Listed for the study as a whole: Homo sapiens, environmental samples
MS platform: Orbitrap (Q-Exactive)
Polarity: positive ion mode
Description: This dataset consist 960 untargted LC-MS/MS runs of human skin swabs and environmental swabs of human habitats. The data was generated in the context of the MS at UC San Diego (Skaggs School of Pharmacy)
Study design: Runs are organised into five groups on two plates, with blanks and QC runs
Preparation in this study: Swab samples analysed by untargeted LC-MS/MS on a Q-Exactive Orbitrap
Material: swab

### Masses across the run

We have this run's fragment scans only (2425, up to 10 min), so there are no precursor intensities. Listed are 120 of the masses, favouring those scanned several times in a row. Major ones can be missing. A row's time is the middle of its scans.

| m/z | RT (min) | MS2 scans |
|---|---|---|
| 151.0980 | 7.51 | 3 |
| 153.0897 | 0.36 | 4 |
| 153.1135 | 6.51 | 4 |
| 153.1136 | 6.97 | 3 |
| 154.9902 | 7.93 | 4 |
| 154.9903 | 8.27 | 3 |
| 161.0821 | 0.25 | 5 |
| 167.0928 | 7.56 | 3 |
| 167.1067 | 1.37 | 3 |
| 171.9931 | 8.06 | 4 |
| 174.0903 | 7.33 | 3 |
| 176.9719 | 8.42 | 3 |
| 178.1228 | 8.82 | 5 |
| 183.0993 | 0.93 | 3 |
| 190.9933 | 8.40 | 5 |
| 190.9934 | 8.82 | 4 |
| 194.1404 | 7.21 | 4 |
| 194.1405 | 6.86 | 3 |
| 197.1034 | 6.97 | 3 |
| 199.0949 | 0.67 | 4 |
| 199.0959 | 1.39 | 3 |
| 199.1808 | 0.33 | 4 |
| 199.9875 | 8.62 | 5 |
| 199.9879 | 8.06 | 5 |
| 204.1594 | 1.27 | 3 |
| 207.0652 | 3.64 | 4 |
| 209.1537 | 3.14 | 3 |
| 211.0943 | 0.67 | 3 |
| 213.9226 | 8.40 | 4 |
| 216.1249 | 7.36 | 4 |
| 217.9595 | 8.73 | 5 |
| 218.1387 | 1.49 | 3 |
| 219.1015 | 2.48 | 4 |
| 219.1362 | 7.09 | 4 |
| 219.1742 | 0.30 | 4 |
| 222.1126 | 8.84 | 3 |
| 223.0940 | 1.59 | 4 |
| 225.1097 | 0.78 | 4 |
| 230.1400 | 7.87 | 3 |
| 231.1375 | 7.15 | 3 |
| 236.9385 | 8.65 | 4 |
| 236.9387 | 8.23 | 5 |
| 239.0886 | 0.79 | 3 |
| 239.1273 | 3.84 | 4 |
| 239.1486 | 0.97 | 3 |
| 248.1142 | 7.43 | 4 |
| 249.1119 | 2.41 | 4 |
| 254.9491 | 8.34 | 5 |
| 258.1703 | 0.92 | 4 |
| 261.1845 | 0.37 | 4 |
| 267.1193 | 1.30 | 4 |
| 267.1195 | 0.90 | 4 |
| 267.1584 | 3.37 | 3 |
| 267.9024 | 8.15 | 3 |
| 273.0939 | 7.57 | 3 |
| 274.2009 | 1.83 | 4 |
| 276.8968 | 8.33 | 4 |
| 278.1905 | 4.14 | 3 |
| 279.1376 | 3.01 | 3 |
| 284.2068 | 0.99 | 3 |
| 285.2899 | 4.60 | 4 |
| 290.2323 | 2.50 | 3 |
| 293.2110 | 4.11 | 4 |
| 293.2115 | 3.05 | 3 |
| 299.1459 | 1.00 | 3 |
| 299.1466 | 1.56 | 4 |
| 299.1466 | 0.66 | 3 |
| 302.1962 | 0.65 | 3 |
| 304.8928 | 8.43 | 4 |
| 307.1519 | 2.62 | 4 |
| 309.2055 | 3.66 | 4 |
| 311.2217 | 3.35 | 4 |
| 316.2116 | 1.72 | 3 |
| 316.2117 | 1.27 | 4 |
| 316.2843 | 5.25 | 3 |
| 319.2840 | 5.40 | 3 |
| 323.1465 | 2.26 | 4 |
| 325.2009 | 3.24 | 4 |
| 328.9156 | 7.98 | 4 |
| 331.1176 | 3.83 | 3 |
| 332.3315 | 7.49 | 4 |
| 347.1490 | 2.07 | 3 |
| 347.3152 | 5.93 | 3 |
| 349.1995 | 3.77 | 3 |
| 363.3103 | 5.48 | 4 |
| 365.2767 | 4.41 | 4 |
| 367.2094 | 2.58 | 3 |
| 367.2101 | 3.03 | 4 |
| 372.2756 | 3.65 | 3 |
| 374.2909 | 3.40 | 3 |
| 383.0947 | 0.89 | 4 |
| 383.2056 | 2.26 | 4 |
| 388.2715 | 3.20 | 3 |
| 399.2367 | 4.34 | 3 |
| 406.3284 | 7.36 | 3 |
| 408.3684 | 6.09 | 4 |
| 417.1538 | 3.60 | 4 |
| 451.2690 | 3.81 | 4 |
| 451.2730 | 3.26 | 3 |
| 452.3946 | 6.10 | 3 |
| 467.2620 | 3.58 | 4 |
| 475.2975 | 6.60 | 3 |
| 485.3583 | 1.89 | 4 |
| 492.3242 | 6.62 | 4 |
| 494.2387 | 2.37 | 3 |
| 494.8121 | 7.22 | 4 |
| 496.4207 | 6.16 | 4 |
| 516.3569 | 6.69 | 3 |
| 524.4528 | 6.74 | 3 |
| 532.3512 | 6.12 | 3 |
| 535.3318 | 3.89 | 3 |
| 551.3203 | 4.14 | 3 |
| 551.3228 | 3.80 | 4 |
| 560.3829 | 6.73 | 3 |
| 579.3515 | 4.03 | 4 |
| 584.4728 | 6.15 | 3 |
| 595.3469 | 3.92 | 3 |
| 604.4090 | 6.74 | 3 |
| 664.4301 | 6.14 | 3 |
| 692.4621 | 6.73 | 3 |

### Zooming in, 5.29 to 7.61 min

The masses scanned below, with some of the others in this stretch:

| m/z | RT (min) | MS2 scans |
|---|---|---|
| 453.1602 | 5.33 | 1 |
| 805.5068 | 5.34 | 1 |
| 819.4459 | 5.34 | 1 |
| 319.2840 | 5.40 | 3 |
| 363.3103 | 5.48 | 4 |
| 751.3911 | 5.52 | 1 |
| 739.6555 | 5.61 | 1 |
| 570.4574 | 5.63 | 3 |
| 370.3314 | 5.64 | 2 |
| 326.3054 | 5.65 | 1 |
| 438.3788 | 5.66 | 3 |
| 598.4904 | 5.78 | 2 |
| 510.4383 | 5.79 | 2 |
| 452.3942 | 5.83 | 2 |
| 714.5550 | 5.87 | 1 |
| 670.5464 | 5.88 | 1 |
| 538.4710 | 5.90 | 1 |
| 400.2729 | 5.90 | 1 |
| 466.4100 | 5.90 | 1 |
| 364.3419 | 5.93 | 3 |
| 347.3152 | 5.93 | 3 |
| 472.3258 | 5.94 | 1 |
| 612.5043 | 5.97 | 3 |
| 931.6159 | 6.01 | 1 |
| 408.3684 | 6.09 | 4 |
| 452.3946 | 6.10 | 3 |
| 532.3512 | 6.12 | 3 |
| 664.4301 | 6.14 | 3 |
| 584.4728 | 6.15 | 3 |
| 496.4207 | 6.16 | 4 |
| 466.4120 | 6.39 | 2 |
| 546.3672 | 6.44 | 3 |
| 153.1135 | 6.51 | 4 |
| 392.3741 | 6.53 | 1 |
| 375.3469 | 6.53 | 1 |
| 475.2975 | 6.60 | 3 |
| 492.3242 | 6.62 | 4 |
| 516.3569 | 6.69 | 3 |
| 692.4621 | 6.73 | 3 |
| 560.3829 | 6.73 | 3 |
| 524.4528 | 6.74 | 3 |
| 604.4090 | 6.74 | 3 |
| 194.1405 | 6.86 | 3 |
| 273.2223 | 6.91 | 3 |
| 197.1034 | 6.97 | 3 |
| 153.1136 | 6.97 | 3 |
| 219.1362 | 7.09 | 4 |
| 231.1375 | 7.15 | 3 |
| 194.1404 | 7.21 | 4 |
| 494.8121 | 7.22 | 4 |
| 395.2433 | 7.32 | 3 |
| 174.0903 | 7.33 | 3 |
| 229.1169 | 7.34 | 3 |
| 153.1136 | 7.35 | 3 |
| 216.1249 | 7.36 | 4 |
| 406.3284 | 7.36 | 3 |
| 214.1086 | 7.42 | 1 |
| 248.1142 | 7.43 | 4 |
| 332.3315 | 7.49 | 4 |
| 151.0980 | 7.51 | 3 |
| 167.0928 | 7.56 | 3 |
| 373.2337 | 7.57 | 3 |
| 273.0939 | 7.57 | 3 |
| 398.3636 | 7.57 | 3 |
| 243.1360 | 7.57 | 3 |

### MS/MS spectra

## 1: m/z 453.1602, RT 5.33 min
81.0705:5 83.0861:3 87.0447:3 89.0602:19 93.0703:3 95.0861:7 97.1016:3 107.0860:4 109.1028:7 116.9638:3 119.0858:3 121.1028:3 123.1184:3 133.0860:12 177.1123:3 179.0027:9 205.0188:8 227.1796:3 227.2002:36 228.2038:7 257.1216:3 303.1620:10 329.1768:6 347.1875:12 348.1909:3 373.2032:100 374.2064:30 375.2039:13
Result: Neutral losses: SO3 to 373.2032. Low-mass fragments fit 133.0860 C6H13O3+, 95.0861 C7H11+, 89.0602 C4H9O2+, 81.0705 C6H9+.

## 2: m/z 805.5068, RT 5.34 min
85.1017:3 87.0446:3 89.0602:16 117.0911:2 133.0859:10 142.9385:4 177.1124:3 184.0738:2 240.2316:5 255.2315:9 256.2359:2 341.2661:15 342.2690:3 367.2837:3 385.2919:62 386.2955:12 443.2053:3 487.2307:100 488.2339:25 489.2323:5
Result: Low-mass fragments fit 133.0859 C6H13O3+, 89.0602 C4H9O2+.

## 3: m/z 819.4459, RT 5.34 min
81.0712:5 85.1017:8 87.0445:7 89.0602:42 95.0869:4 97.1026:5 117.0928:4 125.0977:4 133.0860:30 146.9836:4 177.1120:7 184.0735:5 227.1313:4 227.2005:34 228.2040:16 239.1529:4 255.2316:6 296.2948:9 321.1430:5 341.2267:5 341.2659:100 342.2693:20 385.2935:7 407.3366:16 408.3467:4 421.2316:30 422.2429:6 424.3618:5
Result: Low-mass fragments fit 133.0860 C6H13O3+, 89.0602 C4H9O2+, 87.0445 C4H7O2+, 85.1017 C6H13+.

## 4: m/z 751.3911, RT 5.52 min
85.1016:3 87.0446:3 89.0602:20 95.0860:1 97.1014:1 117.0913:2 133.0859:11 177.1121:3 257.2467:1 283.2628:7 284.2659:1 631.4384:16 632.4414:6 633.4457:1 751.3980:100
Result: Low-mass fragments fit 133.0859 C6H13O3+, 117.0913 C6H13O2+, 97.1014 C7H13+, 95.0860 C7H11+, 89.0602 C4H9O2+, 87.0446 C4H7O2+, 85.1016 C6H13+.

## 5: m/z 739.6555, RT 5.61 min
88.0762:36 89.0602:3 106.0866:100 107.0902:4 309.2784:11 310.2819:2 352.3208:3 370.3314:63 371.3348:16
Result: The ion is C44H87N2O6+. Confidence 1.00.
Annotated peaks:
- 88.0762 C4H10NO+
- 106.0866 C4H12NO2+
- 309.2784 C20H37O2+
- 370.3314 C22H44NO3+

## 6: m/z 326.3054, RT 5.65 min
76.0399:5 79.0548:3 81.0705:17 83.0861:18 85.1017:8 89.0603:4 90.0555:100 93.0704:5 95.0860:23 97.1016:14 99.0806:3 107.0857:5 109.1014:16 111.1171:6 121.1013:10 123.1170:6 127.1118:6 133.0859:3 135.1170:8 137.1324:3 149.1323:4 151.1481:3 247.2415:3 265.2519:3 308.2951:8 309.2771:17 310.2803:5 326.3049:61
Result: The ion is C20H40NO2+. Confidence 1.00.
Annotated peaks:
- 76.0399 C2H6NO2+
- 81.0705 C6H9+
- 83.0861 C6H11+
- 85.1017 C6H13+
- 90.0555 C3H8NO2+
- 93.0704 C7H9+
- 95.0860 C7H11+
- 97.1016 C7H13+
- 107.0857 C8H11+
- 109.1014 C8H13+
- 111.1171 C8H15+
- 121.1013 C9H13+
- 123.1170 C9H15+
- 127.1118 C8H15O+ (C12H25NO lost)
- 135.1170 C10H15+
- 308.2951 C20H38NO+ (H2O lost)
- 326.3049 precursor

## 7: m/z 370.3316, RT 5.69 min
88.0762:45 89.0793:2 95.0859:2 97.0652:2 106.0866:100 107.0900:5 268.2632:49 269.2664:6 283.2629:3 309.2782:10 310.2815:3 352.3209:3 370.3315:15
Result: Lipid FA 18:1 amide of diethanolamine (C22H43NO3, [M+H]+); chains and positions are not fixed. Confidence 0.90.
Annotated peaks:
- 88.0762 C4H10NO+
- 106.0866 C4H12NO2+
- 268.2632 C17H34NO+ (C5H10O2 lost)
- 309.2782 C20H37O2+ (C2H7NO lost)
- 370.3315 precursor

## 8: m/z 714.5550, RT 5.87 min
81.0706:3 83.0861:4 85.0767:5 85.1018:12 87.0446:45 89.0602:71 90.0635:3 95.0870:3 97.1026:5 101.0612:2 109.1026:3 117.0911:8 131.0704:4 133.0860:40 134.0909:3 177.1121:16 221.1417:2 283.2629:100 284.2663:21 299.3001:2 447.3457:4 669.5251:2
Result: Low-mass fragments fit 133.0860 C6H13O3+, 117.0911 C6H13O2+, 89.0602 C4H9O2+, 87.0446 C4H7O2+, 85.1018 C6H13+.

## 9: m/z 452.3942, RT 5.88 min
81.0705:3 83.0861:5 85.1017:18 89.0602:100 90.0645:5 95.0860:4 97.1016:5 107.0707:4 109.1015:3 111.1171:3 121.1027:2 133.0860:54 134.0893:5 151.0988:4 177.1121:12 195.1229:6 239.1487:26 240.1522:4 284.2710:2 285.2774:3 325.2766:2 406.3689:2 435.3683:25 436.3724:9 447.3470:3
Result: Tentatively CCCCCCCCCCCCCCOCCOCCOCCOCCOCCO or a related isomer (C24H50O6, [M+NH4]+). Confidence 0.54. Likely class: Organooxygen compounds.
Annotated peaks:
- 83.0861 C6H11+
- 85.1017 C6H13+
- 95.0860 C7H11+
- 97.1016 C7H13+
- 195.1229 C8H19O5+
- 239.1487 C10H23O6+
- 435.3683 C24H51O6+ (NH3 lost)

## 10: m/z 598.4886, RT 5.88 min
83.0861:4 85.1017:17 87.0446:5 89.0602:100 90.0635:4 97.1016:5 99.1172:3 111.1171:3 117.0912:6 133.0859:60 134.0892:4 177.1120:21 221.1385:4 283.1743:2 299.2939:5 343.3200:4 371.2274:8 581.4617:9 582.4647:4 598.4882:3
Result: Tentatively CCCCCCCCCCCCCCCOCCOCCOCCOCCOCCOCCOCCOCCO or a related isomer (C31H64O9, [M+NH4]+). Confidence 0.68.
Annotated peaks:
- 85.1017 C6H13+
- 87.0446 C4H7O2+
- 97.1016 C7H13+
- 117.0912 C6H13O2+
- 299.2939 C19H39O2+
- 371.2274 C16H35O9+
- 581.4617 C31H65O9+ (NH3 lost)
- 598.4882 precursor

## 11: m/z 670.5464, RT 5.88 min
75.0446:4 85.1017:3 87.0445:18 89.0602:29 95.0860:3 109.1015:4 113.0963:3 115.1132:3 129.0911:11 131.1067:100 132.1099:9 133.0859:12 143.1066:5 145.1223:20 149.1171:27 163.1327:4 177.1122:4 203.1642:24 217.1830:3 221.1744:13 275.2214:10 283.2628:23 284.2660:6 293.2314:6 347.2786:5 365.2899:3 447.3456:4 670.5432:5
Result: C35H76NO10+; most likely C35H72O10 as [M+NH4]+. No structure assigned. Confidence 0.81. Likely class: Organooxygen compounds. This scan alone may not settle the call.
Annotated peaks:
- 87.0445 C4H7O2+
- 109.1015 C8H13+
- 129.0911 C7H13O2+
- 131.1067 C7H15O2+
- 143.1066 C8H15O2+
- 145.1223 C8H17O2+
- 149.1171 C7H17O3+
- 203.1642 C11H23O3+
- 221.1744 C11H25O4+
- 275.2214 C15H31O4+
- 283.2628 C18H35O2+
- 293.2314 C15H33O5+
- 347.2786 C19H39O5+
- 670.5432 precursor

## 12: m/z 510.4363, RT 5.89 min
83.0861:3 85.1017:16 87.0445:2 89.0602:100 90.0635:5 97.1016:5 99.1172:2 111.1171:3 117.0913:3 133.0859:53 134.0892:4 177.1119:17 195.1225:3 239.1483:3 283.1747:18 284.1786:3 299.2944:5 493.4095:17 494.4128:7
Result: Tentatively CCCCCCCCCCCCCCCOCCOCCOCCOCCOCCOCCO or a related isomer (C27H56O7, [M+NH4]+). Confidence 0.51. Likely class: Organooxygen compounds.
Annotated peaks:
- 85.1017 C6H13+
- 97.1016 C7H13+
- 283.1747 C12H27O7+
- 493.4095 C27H57O7+ (NH3 lost)

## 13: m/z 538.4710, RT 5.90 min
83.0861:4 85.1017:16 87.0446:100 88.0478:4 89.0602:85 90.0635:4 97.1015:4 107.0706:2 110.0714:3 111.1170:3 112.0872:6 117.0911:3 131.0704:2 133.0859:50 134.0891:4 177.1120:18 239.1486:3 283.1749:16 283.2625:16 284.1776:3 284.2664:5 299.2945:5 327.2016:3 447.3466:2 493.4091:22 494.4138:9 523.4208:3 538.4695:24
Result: Low-mass fragments fit 133.0859 C6H13O3+, 112.0872 C5H10N3+, 89.0602 C4H9O2+, 87.0446 C4H7O2+, 85.1017 C6H13+.

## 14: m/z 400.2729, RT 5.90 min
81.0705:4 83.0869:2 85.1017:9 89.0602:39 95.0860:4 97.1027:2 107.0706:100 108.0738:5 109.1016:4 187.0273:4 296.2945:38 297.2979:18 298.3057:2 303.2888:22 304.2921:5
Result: Tentatively 2-(2-tetradecoxyethoxy)ethyl hydrogen sulfate, CCCCCCCCCCCCCCOCCOCCOS(=O)(=O)O or a related isomer (C18H38O6S, [M+NH4]+). Confidence 0.55. Likely class: Organic sulfuric acids and derivatives. This scan alone may not settle the call.
Annotated peaks:
- 85.1017 C6H13+
- 89.0602 C4H9O2+
- 107.0706 C4H11O3+
- 109.1016 C8H13+
- 187.0273 C4H11O6S+
- 303.2888 C18H39O3+ (H3NO3S lost)

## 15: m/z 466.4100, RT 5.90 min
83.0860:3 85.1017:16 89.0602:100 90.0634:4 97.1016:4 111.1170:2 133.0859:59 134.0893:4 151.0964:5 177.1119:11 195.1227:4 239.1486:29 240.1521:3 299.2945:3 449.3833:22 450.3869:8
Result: Tentatively CCCCCCCCCCCCCCCOCCOCCOCCOCCOCCO or a related isomer (C25H52O6, [M+NH4]+). Confidence 0.54. Likely class: Organooxygen compounds.
Annotated peaks:
- 85.1017 C6H13+
- 97.1016 C7H13+
- 151.0964 C6H15O4+
- 239.1486 C10H23O6+
- 449.3833 C25H53O6+ (NH3 lost)

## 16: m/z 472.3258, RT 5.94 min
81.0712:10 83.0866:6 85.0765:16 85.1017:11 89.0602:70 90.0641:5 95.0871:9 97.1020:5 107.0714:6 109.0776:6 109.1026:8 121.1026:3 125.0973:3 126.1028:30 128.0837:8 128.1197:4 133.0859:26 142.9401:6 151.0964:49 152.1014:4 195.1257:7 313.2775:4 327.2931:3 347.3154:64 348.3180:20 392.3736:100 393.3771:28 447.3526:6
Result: Low-mass fragments fit 133.0859 C6H13O3+, 126.1028 C6H12N3+, 89.0602 C4H9O2+, 85.1017 C6H13+, 85.0765 C4H9N2+.

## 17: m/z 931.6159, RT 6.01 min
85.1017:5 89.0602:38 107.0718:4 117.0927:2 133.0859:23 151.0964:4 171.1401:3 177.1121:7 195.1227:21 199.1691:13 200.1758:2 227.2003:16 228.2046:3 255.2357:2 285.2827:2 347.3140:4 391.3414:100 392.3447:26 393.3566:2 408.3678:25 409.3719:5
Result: Low-mass fragments fit 133.0859 C6H13O3+, 89.0602 C4H9O2+.

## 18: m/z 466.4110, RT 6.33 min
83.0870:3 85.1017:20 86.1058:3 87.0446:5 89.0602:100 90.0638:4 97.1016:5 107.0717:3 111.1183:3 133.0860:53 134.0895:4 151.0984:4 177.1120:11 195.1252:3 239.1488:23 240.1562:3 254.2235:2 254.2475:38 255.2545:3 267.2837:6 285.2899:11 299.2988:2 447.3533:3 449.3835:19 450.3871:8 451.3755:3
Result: The ion is C25H56NO6+. Confidence 1.00. Likely class: Organooxygen compounds.
Annotated peaks:
- 85.1017 C6H13+
- 87.0446 C4H7O2+
- 97.1016 C7H13+
- 239.1488 C10H23O6+
- 254.2475 C16H32NO+
- 449.3835 C25H53O6+ (NH3 lost)

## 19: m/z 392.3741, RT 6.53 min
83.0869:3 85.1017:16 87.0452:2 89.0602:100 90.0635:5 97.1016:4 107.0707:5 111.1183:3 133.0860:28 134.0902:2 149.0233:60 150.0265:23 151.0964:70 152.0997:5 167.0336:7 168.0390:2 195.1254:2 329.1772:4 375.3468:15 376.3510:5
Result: C22H50NO4+; most likely C22H46O4 as [M+NH4]+. No structure assigned. Confidence 0.91.
Structure candidates for C22H46O4 [M+NH4]+, most likely first:
- 2-[2-(2-hexadecoxyethoxy)ethoxy]ethanol, CCCCCCCCCCCCCCCCOCCOCCOCCO, p=0.52
- 2-[2-[2-(2-hexyldecoxy)ethoxy]ethoxy]ethanol, CCCCCCCCC(CCCCCC)COCCOCCOCCO, p=0.04
- CC(C)CCCCCCCCCCCCCOCCOCCOCCO (in silico), p=0.03
- other, p=0.41
Annotated peaks:
- 85.1017 C6H13+
- 97.1016 C7H13+
- 107.0707 C4H11O3+
- 151.0964 C6H15O4+
- 375.3468 C22H47O4+ (NH3 lost)

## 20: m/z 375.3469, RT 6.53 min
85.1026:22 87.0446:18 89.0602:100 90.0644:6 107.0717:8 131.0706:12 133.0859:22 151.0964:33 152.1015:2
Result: Elutes with scan 19, and together they fit one molecule, C22H46O4, as [M+NH4]+ there and [M+H]+ here. Tentatively 2-[2-(2-hexadecoxyethoxy)ethoxy]ethanol, CCCCCCCCCCCCCCCCOCCOCCOCCO or a related isomer (C22H46O4, [M+H]+). Confidence 0.68. Likely class: Organooxygen compounds.
Annotated peaks:
- 87.0446 C4H7O2+
- 131.0706 C6H11O3+
- 151.0964 C6H15O4+

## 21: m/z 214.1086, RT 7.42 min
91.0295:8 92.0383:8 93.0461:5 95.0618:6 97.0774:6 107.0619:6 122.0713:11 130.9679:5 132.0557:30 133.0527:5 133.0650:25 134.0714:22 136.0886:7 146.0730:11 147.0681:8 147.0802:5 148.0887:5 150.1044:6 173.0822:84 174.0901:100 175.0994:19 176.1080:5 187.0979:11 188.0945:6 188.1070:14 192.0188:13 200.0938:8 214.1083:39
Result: The ion is C11H12N5+. Confidence 0.96.
Annotated peaks:
- 91.0295 C5H3N2+ (C6H9N3 lost)
- 122.0713 C6H8N3+ (C5H4N2 lost)
- 132.0557 C7H6N3+ (C4H6N2 lost)
- 134.0714 C7H8N3+ (C4H4N2 lost)
- 173.0822 C9H9N4+ (C2H3N lost)
- 174.0901 C9H10N4+•
- 187.0979 C10H11N4+ (HCN lost)
- 200.0938 C10H10N5+ (CH2 lost)
- 214.1083 precursor

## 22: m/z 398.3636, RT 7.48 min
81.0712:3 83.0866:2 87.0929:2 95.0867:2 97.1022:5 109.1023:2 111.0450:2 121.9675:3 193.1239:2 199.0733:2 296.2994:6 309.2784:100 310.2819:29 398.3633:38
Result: Candidate ion formulas, none certain: C24H48NO3+, score 0.14.

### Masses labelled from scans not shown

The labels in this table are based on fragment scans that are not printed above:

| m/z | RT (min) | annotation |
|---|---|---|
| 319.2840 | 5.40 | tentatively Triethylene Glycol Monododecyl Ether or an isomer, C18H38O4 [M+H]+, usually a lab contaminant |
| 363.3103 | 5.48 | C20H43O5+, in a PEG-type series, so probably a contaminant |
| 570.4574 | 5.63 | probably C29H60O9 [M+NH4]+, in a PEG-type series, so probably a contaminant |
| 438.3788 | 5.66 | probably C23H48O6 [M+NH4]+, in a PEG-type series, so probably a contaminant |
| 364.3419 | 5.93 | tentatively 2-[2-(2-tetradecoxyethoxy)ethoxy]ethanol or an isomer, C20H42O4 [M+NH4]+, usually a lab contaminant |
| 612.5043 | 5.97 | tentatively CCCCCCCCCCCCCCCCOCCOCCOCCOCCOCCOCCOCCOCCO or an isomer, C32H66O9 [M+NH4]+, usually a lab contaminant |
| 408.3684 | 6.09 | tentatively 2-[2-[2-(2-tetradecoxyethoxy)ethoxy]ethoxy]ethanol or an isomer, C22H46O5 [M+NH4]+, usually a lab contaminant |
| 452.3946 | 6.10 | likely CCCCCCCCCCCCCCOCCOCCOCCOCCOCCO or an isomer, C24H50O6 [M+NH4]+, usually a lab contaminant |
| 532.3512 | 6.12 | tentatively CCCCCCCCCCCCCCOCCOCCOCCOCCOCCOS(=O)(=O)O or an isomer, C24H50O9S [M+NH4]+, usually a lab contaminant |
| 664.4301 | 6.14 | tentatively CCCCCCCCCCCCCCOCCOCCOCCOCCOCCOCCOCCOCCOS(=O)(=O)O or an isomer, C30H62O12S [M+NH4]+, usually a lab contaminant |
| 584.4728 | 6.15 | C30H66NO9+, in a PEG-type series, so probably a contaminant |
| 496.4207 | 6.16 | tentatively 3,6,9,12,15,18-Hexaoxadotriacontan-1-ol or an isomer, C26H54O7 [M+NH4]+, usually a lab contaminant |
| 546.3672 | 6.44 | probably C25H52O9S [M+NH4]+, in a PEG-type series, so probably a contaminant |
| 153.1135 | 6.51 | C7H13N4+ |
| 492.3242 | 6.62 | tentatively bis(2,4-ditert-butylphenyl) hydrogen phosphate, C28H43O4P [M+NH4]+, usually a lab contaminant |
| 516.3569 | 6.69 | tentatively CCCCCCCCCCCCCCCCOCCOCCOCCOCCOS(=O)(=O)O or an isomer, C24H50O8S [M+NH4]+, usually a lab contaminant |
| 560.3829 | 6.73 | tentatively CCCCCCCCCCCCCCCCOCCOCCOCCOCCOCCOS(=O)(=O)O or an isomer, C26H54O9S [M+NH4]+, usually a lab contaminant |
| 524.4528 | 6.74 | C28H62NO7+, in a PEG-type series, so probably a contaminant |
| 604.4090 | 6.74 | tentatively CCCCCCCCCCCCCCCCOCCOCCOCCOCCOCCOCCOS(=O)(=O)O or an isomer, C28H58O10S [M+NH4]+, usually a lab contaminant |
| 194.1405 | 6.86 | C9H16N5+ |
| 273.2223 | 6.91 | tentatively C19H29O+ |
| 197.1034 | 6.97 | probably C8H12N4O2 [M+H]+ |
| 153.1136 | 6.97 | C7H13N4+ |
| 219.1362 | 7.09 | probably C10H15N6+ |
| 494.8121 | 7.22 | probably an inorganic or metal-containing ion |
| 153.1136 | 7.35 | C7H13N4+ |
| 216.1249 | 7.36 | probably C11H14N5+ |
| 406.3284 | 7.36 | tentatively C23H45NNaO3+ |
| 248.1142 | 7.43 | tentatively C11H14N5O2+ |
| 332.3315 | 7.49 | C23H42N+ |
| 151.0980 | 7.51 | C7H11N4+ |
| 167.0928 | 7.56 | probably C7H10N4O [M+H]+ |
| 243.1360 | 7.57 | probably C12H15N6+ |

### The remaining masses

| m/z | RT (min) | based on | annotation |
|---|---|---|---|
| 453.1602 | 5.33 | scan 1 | no label |
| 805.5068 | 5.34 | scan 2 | no label |
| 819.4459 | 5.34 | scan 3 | no label |
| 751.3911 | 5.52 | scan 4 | no label |
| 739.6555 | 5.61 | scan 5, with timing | probably [2M+H]+ of the molecule that gives 370.3314 (FA 18:1 amide of diethanolamine), usually a lab contaminant |
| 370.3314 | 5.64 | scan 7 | FA 18:1 amide of diethanolamine, C22H43NO3 [M+H]+, usually a lab contaminant |
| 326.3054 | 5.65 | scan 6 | C20H40NO2+ |
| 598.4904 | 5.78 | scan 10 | tentatively CCCCCCCCCCCCCCCOCCOCCOCCOCCOCCOCCOCCOCCO or an isomer, C31H64O9 [M+NH4]+, usually a lab contaminant |
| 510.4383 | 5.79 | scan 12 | tentatively CCCCCCCCCCCCCCCOCCOCCOCCOCCOCCOCCO or an isomer, C27H56O7 [M+NH4]+, usually a lab contaminant |
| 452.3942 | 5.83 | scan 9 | tentatively CCCCCCCCCCCCCCOCCOCCOCCOCCOCCO or an isomer, C24H50O6 [M+NH4]+, usually a lab contaminant |
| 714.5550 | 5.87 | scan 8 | no label |
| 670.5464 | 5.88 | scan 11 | probably C35H72O10 [M+NH4]+ |
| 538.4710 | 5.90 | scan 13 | no label |
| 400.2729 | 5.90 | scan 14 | tentatively 2-(2-tetradecoxyethoxy)ethyl hydrogen sulfate or an isomer, C18H38O6S [M+NH4]+, usually a lab contaminant |
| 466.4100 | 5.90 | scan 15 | tentatively CCCCCCCCCCCCCCCOCCOCCOCCOCCOCCO or an isomer, C25H52O6 [M+NH4]+, usually a lab contaminant |
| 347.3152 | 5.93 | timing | probably [M+H]+ of the molecule that gives 364.3419 (tentatively 2-[2-(2-tetradecoxyethoxy)ethoxy]ethanol or an isomer), usually a lab contaminant |
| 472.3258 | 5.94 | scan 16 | no label |
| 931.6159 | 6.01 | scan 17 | no label |
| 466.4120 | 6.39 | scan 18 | C25H56NO6+, in a PEG-type series, so probably a contaminant |
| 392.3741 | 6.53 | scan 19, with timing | probably [M+NH4]+ of the molecule that gives 375.3469 (tentatively 2-[2-(2-hexadecoxyethoxy)ethoxy]ethanol or an isomer), usually a lab contaminant |
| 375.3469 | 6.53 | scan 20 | tentatively 2-[2-(2-hexadecoxyethoxy)ethoxy]ethanol or an isomer, C22H46O4 [M+H]+, usually a lab contaminant |
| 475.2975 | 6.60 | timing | probably [M+H]+ of the molecule that gives 492.3242 (C28H43O4P), usually a lab contaminant |
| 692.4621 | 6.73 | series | probably a PEG-type polymer or detergent, one of a series with steps of C2H4O |
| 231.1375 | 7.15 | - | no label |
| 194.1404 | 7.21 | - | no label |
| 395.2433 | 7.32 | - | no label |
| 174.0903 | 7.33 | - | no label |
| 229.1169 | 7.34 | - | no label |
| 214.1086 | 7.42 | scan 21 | C11H12N5+ |
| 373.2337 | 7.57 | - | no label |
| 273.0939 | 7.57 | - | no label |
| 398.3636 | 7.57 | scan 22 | no label |

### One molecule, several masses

- At 5.64 min, 2 masses probably come from one molecule, FA 18:1 amide of diethanolamine (C22H43NO3), usually a lab contaminant: 370.3314 [M+H]+ and 739.6555 [2M+H]+.
- At 5.93 min, 2 masses probably come from one molecule, tentatively 2-[2-(2-tetradecoxyethoxy)ethoxy]ethanol or an isomer (C20H42O4), usually a lab contaminant: 364.3419 [M+NH4]+ and 347.3152 [M+H]+.
- At 6.53 min, 2 masses probably come from one molecule, tentatively 2-[2-(2-hexadecoxyethoxy)ethoxy]ethanol or an isomer (C22H46O4), usually a lab contaminant: 375.3469 [M+H]+ and 392.3741 [M+NH4]+.
- At 6.62 min, 2 masses probably come from one molecule, tentatively bis(2,4-ditert-butylphenyl) hydrogen phosphate (C28H43O4P), usually a lab contaminant: 492.3242 [M+NH4]+ and 475.2975 [M+H]+.